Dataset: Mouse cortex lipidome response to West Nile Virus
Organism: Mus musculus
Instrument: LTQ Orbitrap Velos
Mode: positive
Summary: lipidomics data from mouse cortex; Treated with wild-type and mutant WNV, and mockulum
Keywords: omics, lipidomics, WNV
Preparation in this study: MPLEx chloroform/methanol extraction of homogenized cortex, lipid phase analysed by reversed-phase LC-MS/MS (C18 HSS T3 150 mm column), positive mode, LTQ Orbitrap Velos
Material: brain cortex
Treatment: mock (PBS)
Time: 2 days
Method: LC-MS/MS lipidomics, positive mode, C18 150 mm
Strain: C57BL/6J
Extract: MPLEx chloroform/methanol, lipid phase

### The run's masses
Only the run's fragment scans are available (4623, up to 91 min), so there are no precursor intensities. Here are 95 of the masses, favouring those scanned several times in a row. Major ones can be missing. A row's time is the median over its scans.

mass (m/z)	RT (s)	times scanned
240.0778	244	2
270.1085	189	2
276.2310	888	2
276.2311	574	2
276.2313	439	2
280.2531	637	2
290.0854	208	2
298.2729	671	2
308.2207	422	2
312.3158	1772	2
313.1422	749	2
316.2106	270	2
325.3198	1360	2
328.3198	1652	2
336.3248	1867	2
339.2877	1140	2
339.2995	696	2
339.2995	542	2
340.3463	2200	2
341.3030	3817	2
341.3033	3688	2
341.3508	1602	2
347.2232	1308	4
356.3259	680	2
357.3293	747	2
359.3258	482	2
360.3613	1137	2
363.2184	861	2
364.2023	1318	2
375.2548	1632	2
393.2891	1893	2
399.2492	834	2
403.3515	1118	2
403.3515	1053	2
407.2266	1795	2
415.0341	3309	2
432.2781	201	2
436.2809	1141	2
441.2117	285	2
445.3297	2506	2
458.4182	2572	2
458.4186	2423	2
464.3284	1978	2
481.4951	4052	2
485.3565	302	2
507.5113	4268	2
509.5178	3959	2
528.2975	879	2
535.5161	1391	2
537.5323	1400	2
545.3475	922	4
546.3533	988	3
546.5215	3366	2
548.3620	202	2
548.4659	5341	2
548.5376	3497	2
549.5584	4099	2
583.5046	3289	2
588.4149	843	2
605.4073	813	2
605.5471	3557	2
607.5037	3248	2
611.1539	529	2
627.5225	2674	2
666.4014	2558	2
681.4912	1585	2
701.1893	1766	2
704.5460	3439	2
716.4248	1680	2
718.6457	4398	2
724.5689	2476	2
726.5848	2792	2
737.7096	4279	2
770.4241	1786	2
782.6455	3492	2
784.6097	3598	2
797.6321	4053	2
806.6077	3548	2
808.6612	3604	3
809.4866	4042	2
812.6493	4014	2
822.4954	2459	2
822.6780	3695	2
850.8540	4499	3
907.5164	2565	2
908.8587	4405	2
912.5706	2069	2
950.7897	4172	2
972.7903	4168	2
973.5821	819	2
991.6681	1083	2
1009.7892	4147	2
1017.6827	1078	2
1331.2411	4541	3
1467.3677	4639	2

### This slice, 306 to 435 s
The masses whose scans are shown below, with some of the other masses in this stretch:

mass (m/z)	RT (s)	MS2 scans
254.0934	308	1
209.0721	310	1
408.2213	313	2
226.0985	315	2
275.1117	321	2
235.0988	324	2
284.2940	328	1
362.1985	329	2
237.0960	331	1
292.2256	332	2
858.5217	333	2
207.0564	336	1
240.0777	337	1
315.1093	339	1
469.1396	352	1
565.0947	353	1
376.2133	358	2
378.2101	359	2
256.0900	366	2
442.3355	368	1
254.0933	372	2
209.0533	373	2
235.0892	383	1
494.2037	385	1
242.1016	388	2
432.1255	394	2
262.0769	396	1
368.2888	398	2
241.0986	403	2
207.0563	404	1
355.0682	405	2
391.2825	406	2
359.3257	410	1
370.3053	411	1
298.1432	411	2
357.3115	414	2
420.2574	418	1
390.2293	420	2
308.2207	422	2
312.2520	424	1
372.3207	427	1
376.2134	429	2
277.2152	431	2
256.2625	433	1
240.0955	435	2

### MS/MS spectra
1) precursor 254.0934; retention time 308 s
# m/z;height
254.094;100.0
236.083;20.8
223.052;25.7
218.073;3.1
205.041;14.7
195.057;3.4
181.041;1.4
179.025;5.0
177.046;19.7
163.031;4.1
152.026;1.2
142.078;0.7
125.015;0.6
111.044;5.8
Ion C13H17ClNO2+, likely [M+H]+ of C13H16ClNO2; structure open. Likely class: Benzene and substituted derivatives.
Structure candidates for C13H16ClNO2 [M+H]+, most likely first:
  Cyclohexanone, 2-(2-chlorophenyl)-6-hydroxy-2-(methylamino), CNC1(c2ccccc2Cl)CCCC(O)C1=O, p=0.24
  4-Hydroxyketamine, CNC1(c2ccccc2Cl)CC(O)CCC1=O, p=0.17
  CNC1(c2ccccc2Cl)CCC(O)CC1=O, p=0.13
  something else, p=0.46
Peak formulas, by exact mass:
  m/z 254.094 C13H17ClNO2+ precursor
  m/z 236.083 C13H15ClNO+
  m/z 223.052 C12H12ClO2+
  m/z 218.073 C13H13ClN+
  m/z 205.041 C12H10ClO+
  m/z 195.057 C11H12ClO+
  m/z 181.041 C10H10ClO+
  m/z 179.025 C10H8ClO+
  m/z 177.046 C11H10Cl+
  m/z 163.031 C10H8Cl+
  m/z 152.026 C8H7ClN+
  m/z 111.044 C6H7O2+

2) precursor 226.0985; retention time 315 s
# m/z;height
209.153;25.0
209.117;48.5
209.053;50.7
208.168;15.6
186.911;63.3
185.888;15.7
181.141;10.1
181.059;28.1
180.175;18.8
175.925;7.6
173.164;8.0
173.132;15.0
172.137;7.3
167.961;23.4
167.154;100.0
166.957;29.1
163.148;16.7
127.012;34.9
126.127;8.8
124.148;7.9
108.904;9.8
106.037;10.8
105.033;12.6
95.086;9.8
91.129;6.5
Fragments with one fitting formula: 126.127 C8H16N+, 95.086 C7H11+.

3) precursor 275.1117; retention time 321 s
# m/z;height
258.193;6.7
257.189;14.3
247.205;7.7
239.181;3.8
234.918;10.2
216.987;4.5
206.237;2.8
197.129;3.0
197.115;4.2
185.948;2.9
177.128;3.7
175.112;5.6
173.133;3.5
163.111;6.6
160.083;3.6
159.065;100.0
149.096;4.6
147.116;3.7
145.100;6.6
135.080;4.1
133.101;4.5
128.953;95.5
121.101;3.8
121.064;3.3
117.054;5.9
Tentative composition C12H19O7+. A better scan would help confirm this.

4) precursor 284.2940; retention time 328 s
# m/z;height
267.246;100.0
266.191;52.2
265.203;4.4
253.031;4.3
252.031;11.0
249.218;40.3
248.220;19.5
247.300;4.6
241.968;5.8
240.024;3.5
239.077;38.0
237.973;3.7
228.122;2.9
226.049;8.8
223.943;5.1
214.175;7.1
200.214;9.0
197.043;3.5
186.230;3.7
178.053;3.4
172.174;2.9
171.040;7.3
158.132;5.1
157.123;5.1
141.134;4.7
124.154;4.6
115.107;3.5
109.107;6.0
Tentative composition C18H38NO+. A better scan would help confirm this.

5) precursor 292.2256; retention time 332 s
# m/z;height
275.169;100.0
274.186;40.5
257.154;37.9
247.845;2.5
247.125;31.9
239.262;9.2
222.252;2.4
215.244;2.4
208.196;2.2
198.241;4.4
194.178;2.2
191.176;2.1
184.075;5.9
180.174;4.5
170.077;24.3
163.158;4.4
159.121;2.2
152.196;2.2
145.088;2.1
Tentative composition C18H30NO2+. Some main peaks are unassigned, so the spectrum may be mixed.

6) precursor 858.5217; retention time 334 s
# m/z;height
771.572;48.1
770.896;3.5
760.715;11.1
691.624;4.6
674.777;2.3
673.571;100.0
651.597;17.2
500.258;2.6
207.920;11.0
Ion formula C46H78NNaO10P+; adduct and structure open. A better scan would help confirm this.

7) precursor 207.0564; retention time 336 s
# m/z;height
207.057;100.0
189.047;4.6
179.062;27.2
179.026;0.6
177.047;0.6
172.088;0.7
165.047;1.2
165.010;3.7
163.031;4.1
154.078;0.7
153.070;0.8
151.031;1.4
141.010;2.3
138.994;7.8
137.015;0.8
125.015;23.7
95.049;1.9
Ion formula C12H12ClO+; adduct and structure open. Possibly formed in the source.
Peak formulas, by exact mass:
  m/z 207.057 C12H12ClO+ precursor
  m/z 189.047 C12H10Cl+
  m/z 179.062 C11H12Cl+
  m/z 165.047 C10H10Cl+
  m/z 165.010 C9H6ClO+
  m/z 163.031 C10H8Cl+
  m/z 151.031 C9H8Cl+
  m/z 141.010 C7H6ClO+
  m/z 138.994 C7H4ClO+
  m/z 125.015 C7H6Cl+
  m/z 95.049 C6H7O+

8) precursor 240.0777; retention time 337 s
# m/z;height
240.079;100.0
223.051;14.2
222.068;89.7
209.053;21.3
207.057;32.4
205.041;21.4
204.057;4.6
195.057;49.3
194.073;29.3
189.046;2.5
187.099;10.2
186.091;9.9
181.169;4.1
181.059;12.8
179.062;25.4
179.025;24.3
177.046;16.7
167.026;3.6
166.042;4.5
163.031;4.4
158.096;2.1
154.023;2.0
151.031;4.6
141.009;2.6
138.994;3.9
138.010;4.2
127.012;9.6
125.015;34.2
Ion C12H15ClNO2+, likely [M+H]+ of C12H14ClNO2; structure open. Likely class: Benzene and substituted derivatives.
Structure candidates for C12H14ClNO2 [M+H]+, most likely first:
  Hydroxynorketamine, NC1(c2ccccc2Cl)CCCC(O)C1=O, p=0.21
  O=C1CCCCC1(NO)c1ccccc1Cl (in silico), p=0.06
  something else, p=0.73
Peak formulas, by exact mass:
  m/z 240.079 C12H15ClNO2+ precursor
  m/z 223.051 C12H12ClO2+
  m/z 222.068 C12H13ClNO+
  m/z 205.041 C12H10ClO+
  m/z 204.057 C12H11ClN+
  m/z 195.057 C11H12ClO+
  m/z 194.073 C11H13ClN+
  m/z 187.099 C12H13NO+•
  m/z 186.091 C12H12NO+
  m/z 179.062 C11H12Cl+
  m/z 179.025 C10H8ClO+
  m/z 177.046 C11H10Cl+
  m/z 166.042 C9H9ClN+
  m/z 163.031 C10H8Cl+
  m/z 151.031 C9H8Cl+
  m/z 138.994 C7H4ClO+
  m/z 138.010 C7H5ClN+
  m/z 125.015 C7H6Cl+

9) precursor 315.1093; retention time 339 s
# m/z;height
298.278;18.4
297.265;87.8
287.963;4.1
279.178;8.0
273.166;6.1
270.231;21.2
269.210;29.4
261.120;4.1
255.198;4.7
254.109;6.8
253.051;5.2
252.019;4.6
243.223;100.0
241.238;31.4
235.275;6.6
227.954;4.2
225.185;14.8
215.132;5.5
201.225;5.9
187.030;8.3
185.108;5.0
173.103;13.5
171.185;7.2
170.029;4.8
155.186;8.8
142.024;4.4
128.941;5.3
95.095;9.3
Fragments with one fitting formula: 173.103 C6H13N4O2+.

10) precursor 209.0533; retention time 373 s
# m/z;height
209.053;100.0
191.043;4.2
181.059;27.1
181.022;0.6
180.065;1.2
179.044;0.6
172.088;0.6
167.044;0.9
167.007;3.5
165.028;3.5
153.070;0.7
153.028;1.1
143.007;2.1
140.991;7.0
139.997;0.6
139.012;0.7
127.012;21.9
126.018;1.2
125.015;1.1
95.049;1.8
Level 4: C9H12ClF2O+.
Peak formulas, by exact mass:
  m/z 209.053 C9H12ClF2O+ precursor
  m/z 191.043 C9H10ClF2+
  m/z 181.059 C8H12ClF2+
  m/z 167.007 C6H6ClF2O+
  m/z 165.028 C7H8ClF2+
  m/z 143.007 C4H6ClF2O+
  m/z 140.991 C4H4ClF2O+
  m/z 127.012 C4H6ClF2+
  m/z 125.015 C7H6Cl+
  m/z 95.049 C6H7O+

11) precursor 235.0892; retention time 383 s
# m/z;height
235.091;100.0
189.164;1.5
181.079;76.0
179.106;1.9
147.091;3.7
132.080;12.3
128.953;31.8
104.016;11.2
Ion C12H15N2OS+, likely [M+H]+ of C12H14N2OS; structure open. Likely class: Benzene and substituted derivatives.
Structure candidates for C12H14N2OS [M+H]+, most likely first:
  2-(2,6-dimethylphenyl)imino-1,3-thiazinan-4-one, Cc1cccc(C)c1N=C1NC(=O)CCS1, p=0.49
  2-(2,4-dimethylphenyl)imino-1,3-thiazinan-4-one, Cc1ccc(N=C2NC(=O)CCS2)c(C)c1, p=0.13
  something else, p=0.38
Peak formulas, by exact mass:
  m/z 235.091 C12H15N2OS+ precursor
  m/z 181.079 C9H13N2S+
  m/z 147.091 C9H11N2+
  m/z 132.080 C9H10N+
  m/z 104.016 C3H6NOS+

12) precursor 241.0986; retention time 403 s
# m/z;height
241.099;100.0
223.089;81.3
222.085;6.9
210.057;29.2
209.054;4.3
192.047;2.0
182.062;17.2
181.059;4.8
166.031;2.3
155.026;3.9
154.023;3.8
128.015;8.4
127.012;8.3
Probably not a sample metabolite as such: iron adduct ion, FeC10H21N2O+. A better scan would help confirm this.

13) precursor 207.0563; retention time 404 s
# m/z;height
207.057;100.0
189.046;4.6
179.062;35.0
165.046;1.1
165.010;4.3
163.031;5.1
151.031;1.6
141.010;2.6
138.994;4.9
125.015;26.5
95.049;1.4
Ion formula C12H12ClO+; adduct and structure open.
Structure candidates, most likely first:
  2-(2-chlorophenyl)-2-hydroxycyclohexan-1-one, O=C1CCCCC1(O)c1ccccc1Cl as [M+H-H2O]+, p=0.22
  2-(4-chlorophenyl)cyclohex-2-en-1-one, O=C1CCCC=C1c1ccc(Cl)cc1 as [M+H]+, p=0.04
  2-[(2-chlorophenyl)methylidene]cyclopentan-1-one, O=C1CCCC1=Cc1ccccc1Cl as [M+H]+, p=0.04
  something else, p=0.70
Peak formulas, by exact mass:
  m/z 207.057 C12H12ClO+ precursor
  m/z 189.046 C12H10Cl+
  m/z 179.062 C11H12Cl+
  m/z 165.010 C9H6ClO+
  m/z 163.031 C10H8Cl+
  m/z 151.031 C9H8Cl+
  m/z 141.010 C7H6ClO+
  m/z 138.994 C7H4ClO+
  m/z 125.015 C7H6Cl+

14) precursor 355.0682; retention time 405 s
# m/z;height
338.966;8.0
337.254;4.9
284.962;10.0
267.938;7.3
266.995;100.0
Likely siloxane background ion. A better scan would help confirm this.

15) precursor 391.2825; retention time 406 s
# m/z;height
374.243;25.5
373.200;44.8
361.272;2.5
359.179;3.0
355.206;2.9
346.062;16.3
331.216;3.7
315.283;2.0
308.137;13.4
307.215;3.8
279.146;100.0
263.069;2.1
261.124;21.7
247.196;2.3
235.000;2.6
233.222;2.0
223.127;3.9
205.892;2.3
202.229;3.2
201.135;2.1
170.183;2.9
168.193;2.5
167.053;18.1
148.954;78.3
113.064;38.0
Tentative composition C24H39O4+. Some main peaks are unassigned, so the spectrum may be mixed.

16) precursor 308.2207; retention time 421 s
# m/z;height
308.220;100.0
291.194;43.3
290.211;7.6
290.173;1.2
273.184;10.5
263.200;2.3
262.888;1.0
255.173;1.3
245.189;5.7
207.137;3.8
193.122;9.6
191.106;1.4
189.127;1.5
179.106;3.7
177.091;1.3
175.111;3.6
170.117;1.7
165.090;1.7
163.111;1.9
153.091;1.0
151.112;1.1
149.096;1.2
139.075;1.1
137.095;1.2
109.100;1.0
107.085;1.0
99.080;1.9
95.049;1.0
Ion formula C18H30NO3+; adduct and structure open.
Peak formulas, by exact mass:
  m/z 308.220 C18H30NO3+ precursor
  m/z 291.194 C18H27O3+
  m/z 290.211 C18H28NO2+
  m/z 273.184 C18H25O2+
  m/z 263.200 C17H27O2+
  m/z 245.189 C17H25O+
  m/z 207.137 C13H19O2+
  m/z 193.122 C12H17O2+
  m/z 179.106 C11H15O2+
  m/z 175.111 C12H15O+
  m/z 163.111 C11H15O+
  m/z 99.080 C6H11O+

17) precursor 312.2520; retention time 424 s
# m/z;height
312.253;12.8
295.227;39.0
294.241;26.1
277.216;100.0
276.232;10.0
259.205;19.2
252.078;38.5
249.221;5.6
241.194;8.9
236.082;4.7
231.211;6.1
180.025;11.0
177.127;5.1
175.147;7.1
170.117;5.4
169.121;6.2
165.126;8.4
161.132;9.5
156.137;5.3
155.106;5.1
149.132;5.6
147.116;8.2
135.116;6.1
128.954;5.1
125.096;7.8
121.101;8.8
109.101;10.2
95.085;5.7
Ion formula C18H34NO3+; adduct and structure open.
Peak formulas, by exact mass:
  m/z 312.253 C18H34NO3+ precursor
  m/z 295.227 C18H31O3+
  m/z 294.241 C18H32NO2+
  m/z 277.216 C18H29O2+
  m/z 276.232 C18H30NO+
  m/z 259.205 C18H27O+
  m/z 249.221 C17H29O+
  m/z 241.194 C18H25+
  m/z 170.117 C9H16NO2+
  m/z 165.126 C11H17O+
  m/z 161.132 C12H17+
  m/z 155.106 C9H15O2+
  m/z 149.132 C11H17+
  m/z 147.116 C11H15+
  m/z 135.116 C10H15+
  m/z 125.096 C8H13O+
  m/z 121.101 C9H13+
  m/z 109.101 C8H13+
  m/z 95.085 C7H11+

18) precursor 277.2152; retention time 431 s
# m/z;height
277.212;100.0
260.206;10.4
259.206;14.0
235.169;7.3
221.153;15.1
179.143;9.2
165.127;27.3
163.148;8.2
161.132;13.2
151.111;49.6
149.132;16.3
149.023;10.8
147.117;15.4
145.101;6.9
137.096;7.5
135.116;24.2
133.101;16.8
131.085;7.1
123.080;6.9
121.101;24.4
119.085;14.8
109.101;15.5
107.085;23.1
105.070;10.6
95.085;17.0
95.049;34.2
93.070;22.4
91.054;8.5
Level 3: C18H28O2 | [M+H]+ | FA 18:4 or isomer. (fatty acid).
Peak formulas, by exact mass:
  m/z 259.206 C18H27O+
  m/z 235.169 C15H23O2+
  m/z 221.153 C14H21O2+
  m/z 179.143 C12H19O+
  m/z 163.148 C12H19+
  m/z 161.132 C12H17+
  m/z 151.111 C10H15O+
  m/z 149.132 C11H17+
  m/z 147.117 C11H15+
  m/z 145.101 C11H13+
  m/z 135.116 C10H15+
  m/z 133.101 C10H13+
  m/z 121.101 C9H13+
  m/z 119.085 C9H11+
  m/z 109.101 C8H13+
  m/z 107.085 C8H11+
  m/z 105.070 C8H9+
  m/z 95.085 C7H11+
  m/z 93.070 C7H9+
  m/z 91.054 C7H7+

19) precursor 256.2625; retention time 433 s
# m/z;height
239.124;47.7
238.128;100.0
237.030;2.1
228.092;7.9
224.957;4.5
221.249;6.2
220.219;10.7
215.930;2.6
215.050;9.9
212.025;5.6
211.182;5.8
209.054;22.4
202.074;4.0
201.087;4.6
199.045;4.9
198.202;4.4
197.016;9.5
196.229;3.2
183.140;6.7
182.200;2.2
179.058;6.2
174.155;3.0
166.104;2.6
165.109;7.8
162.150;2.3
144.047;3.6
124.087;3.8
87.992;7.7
Tentative composition C16H34NO+. A better scan would help confirm this. Some main peaks are unassigned, so the spectrum may be mixed.

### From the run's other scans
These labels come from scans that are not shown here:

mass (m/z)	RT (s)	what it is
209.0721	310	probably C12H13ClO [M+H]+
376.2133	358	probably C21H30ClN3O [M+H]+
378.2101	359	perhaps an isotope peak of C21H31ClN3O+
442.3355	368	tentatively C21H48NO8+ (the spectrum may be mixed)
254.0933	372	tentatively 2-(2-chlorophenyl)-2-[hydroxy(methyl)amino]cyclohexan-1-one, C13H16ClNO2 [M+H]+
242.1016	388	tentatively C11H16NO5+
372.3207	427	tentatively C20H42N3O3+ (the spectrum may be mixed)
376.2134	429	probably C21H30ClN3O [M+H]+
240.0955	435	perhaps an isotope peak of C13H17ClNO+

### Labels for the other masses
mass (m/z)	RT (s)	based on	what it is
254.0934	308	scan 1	probably C13H16ClNO2 [M+H]+
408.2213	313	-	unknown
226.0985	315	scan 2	unknown
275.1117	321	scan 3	tentatively C12H19O7+
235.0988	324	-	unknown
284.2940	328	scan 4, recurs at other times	tentatively C18H38NO+ (perhaps background, or a peak's tail)
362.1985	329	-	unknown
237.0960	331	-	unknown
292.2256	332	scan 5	tentatively C18H30NO2+ (the spectrum may be mixed)
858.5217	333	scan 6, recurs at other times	probably C46H78NNaO10P+ (perhaps background, or a peak's tail)
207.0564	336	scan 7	C12H12ClO+
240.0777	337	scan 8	probably C12H14ClNO2 [M+H]+
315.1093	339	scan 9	unknown
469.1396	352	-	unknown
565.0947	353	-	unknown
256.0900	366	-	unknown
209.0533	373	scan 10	C9H12ClF2O+
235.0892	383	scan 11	probably C12H14N2OS [M+H]+
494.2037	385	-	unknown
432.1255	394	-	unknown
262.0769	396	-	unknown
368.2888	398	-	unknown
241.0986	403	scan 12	probably an iron adduct ion
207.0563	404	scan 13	C12H12ClO+
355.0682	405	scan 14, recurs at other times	probably a siloxane background ion (perhaps background, or a peak's tail)
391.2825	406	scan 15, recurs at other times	tentatively C24H39O4+ (the spectrum may be mixed) (perhaps background, or a peak's tail)
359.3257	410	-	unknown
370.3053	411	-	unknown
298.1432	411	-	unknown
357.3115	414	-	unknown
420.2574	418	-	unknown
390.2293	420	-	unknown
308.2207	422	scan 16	C18H30NO3+
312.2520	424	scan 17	C18H34NO3+
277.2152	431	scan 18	tentatively FA 18:4 or an isomer, C18H28O2 [M+H]+
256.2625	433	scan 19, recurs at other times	tentatively C16H34NO+ (the spectrum may be mixed) (perhaps background, or a peak's tail)